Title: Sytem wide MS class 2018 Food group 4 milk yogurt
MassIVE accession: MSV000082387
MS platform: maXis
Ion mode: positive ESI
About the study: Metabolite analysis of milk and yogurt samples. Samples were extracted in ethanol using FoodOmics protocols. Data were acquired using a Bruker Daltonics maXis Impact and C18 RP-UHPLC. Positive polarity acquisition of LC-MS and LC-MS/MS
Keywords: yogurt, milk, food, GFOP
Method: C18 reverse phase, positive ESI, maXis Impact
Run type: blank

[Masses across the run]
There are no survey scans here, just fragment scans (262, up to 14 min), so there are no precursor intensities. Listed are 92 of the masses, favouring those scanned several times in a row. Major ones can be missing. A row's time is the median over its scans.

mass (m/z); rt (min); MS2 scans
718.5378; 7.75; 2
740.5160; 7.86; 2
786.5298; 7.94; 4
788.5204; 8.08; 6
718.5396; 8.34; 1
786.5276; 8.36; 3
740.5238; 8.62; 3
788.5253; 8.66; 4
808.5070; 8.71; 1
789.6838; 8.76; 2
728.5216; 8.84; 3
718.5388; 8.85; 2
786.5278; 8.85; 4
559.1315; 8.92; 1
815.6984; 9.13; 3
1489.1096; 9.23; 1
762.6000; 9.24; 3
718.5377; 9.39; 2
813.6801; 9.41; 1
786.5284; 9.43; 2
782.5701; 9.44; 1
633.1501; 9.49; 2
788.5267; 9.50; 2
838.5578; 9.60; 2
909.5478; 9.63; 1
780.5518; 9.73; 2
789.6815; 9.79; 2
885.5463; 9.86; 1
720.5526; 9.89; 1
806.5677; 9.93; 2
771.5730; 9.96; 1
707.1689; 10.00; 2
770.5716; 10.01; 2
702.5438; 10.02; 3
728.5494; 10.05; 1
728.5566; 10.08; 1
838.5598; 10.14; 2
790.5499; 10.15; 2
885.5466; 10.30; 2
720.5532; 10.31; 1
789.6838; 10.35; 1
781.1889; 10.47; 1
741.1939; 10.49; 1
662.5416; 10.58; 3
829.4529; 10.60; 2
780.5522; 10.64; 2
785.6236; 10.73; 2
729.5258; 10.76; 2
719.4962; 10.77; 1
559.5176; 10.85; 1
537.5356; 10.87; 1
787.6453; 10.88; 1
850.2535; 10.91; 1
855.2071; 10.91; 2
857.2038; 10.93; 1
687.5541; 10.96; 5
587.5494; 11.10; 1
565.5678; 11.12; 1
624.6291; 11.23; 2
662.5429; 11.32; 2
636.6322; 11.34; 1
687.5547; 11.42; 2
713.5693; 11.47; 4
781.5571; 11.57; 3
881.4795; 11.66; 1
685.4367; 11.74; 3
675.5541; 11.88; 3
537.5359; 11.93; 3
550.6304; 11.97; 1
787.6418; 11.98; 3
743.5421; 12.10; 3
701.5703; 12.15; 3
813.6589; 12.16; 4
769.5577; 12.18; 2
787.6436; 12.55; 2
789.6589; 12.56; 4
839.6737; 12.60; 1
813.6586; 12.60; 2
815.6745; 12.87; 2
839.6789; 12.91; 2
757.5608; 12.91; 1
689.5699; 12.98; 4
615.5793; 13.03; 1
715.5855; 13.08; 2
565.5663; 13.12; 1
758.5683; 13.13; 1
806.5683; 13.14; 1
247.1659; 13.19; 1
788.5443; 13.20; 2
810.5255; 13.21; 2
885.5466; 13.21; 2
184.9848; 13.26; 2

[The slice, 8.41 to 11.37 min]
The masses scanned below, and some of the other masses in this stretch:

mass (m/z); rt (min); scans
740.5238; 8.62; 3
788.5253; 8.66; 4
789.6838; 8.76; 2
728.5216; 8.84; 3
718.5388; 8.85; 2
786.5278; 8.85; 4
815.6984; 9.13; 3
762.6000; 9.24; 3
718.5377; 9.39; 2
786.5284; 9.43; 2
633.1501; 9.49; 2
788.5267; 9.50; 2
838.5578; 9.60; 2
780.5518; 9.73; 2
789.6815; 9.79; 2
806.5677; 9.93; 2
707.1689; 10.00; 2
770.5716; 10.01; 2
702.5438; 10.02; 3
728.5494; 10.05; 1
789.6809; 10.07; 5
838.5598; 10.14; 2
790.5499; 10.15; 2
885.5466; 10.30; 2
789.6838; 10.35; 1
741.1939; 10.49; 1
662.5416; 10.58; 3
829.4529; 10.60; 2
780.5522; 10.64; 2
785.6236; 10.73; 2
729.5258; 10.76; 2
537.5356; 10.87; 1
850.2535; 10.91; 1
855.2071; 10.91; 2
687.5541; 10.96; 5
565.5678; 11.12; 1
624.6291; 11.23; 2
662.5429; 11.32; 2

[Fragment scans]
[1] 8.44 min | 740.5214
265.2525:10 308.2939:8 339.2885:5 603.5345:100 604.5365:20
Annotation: Tentative composition C41H75NO8P+. A better scan would help confirm this.

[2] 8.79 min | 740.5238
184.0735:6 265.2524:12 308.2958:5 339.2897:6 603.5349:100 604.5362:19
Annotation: Probably PE 34:1, C39H76NO8P, as [M+Na]+. This ion alone may not settle the call.

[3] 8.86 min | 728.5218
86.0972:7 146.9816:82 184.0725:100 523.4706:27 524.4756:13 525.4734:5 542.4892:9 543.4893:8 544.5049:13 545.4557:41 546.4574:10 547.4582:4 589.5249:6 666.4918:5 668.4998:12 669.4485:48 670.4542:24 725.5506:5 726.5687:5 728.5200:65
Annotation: Precursor loses C3H9N to 669.4485, C2H4O2 to 668.4998. Assigned product ions: 669.4485 C35H67NaO8P+, 544.5049 C34H67NNaO2+, 543.4893 C33H68O3P+, 542.4892 C34H65NNaO2+, 146.9816 C2H5NaO4P+, 86.0972 C5H12N+. Tentative composition C38H76NNaO8P+. Class: Glycerophospholipids.

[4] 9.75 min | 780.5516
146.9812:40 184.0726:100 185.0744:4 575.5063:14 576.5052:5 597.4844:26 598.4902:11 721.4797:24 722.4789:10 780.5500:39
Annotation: Precursor loses C3H9N to 721.4797. Assigned ions: 721.4797 C39H71NaO8P+, 146.9812 C2H5NaO4P+. Tentative composition C42H80NNaO8P+. Class: Glycerophospholipids.

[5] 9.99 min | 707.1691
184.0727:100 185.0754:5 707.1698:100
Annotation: Likely siloxane background ion. A better scan would help confirm this.

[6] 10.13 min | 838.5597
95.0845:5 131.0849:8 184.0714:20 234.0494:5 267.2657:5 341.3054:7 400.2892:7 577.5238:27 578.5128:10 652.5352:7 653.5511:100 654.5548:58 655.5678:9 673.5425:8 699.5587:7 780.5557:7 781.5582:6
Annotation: Assigned product ions: 780.5557 C44H79NO8P+, 673.5425 C42H73O6+, 655.5678 C43H75O4+, 578.5128 C36H68NO4+, 341.3054 C21H41O3+, 131.0849 C10H11+. Level 3: PS 40:5 | C46H80NO10P | [M+H]+.

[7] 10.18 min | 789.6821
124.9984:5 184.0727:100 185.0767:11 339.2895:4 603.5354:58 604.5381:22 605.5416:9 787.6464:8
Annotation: Assigned ions: 339.2895 C21H39O3+, 124.9984 C4HN2O3+. [M+H]+ of SM 40:0;O2, C45H93N2O6P (rule-based lipid annotation).

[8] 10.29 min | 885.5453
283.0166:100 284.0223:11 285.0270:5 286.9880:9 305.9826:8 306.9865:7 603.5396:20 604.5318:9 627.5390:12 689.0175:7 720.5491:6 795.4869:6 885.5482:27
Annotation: Probably PI 36:2, C45H83O13P, as [M+Na]+.

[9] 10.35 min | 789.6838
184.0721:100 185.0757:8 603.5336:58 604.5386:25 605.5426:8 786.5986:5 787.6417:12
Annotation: sphingomyelin; SM 40:0;O2; C45H93N2O6P; [M+H]+.

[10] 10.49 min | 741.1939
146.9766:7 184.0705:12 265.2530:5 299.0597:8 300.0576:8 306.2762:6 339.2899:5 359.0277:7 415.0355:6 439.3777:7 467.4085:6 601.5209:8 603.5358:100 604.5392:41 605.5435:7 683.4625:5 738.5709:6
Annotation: Likely siloxane background ion. A better scan would help confirm this.

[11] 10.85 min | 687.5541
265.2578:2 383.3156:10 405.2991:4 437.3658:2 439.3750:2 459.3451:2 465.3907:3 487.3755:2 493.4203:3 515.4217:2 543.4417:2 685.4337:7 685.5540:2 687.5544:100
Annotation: Assigned ions: 487.3755 C29H52NaO4+, 465.3907 C27H54NaO4+, 459.3451 C27H48NaO4+, 439.3750 C25H52NaO4+, 383.3156 C23H43O4+. Tentative composition C41H76NaO6+.

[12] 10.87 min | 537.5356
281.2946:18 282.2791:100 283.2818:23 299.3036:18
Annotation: Fragments: 282.2791 C18H36NO+, 281.2946 C18H37N2+. [M+H]+ of C34H68N2O2; a weak lead is N-[2-(hexadecanoylamino)ethyl]hexadecanamide, CCCCCCCCCCCCCCCC(=O)NCCNC(=O)CCCCCCCCCCCCCCC or something close to it. Class: Fatty Acyls.

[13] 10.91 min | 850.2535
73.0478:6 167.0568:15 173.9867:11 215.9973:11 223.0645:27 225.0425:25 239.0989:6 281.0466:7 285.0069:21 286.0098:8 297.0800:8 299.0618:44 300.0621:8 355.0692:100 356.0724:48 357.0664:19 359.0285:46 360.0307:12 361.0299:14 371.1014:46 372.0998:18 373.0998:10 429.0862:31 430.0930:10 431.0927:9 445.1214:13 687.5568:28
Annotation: Likely siloxane background ion.

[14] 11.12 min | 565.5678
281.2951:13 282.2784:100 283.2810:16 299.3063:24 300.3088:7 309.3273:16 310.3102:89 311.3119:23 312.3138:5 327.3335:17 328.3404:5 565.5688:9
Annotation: Assigned product ions: 310.3102 C20H40NO+, 282.2784 C18H36NO+. [M+H]+ of C36H72N2O2; a weak lead is N-[2-(hexadecanoylamino)ethyl]octadecanamide, CCCCCCCCCCCCCCCCCC(=O)NCCNC(=O)CCCCCCCCCCCCCCC or something close to it.
Ranked candidates for C36H72N2O2 [M+H]+: N-[2-(hexadecanoylamino)ethyl]octadecanamide, CCCCCCCCCCCCCCCCCC(=O)NCCNC(=O)CCCCCCCCCCCCCCC, p=0.43; none of these, p=0.57

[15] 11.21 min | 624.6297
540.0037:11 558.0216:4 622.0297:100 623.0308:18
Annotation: Tentative composition C40H82NO3+. Much of the strong signal is not assigned to this ion.

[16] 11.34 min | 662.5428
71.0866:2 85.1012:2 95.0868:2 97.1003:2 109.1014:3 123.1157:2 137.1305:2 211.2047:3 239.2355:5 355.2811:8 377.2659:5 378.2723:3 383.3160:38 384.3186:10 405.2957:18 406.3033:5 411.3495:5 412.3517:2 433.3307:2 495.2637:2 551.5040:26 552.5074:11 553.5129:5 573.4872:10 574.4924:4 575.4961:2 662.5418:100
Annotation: No formula scored well. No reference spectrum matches.

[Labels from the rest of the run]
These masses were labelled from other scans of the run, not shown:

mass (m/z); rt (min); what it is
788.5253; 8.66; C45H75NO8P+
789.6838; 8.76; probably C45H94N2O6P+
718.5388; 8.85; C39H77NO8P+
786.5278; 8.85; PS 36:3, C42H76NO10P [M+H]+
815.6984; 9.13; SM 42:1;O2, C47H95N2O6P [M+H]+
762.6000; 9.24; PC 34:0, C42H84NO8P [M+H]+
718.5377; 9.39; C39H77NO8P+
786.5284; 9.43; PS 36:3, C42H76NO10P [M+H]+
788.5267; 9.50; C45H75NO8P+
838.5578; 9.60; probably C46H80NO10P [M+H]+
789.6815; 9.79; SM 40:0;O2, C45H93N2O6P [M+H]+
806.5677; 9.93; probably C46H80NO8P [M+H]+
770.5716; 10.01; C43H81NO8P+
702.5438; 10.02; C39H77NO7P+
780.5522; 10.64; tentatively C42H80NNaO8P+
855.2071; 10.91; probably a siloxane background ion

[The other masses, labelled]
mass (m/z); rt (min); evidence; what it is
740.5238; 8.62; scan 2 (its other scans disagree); likely PE 34:1, C39H76NO8P [M+Na]+
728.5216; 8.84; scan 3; tentatively C38H76NNaO8P+
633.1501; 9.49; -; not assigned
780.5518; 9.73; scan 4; tentatively C42H80NNaO8P+
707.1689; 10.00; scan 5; probably a siloxane background ion
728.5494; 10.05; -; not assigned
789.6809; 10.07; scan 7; SM 40:0;O2, C45H93N2O6P [M+H]+
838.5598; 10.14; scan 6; PS 40:5, C46H80NO10P [M+H]+
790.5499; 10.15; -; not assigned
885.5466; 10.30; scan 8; likely PI 36:2, C45H83O13P [M+Na]+
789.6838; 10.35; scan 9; SM 40:0;O2, C45H93N2O6P [M+H]+
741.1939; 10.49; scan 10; probably a siloxane background ion
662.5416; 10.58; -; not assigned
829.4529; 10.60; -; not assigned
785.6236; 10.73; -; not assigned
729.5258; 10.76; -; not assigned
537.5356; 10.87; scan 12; tentatively N-[2-(hexadecanoylamino)ethyl]hexadecanamide or an isomer, C34H68N2O2 [M+H]+, usually a lab contaminant
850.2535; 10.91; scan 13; probably a siloxane background ion
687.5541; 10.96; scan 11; tentatively C41H76NaO6+
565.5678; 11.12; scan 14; tentatively N-[2-(hexadecanoylamino)ethyl]octadecanamide or an isomer, C36H72N2O2 [M+H]+, usually a lab contaminant
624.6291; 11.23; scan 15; tentatively C40H82NO3+ (the spectrum may be mixed)
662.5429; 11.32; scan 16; not assigned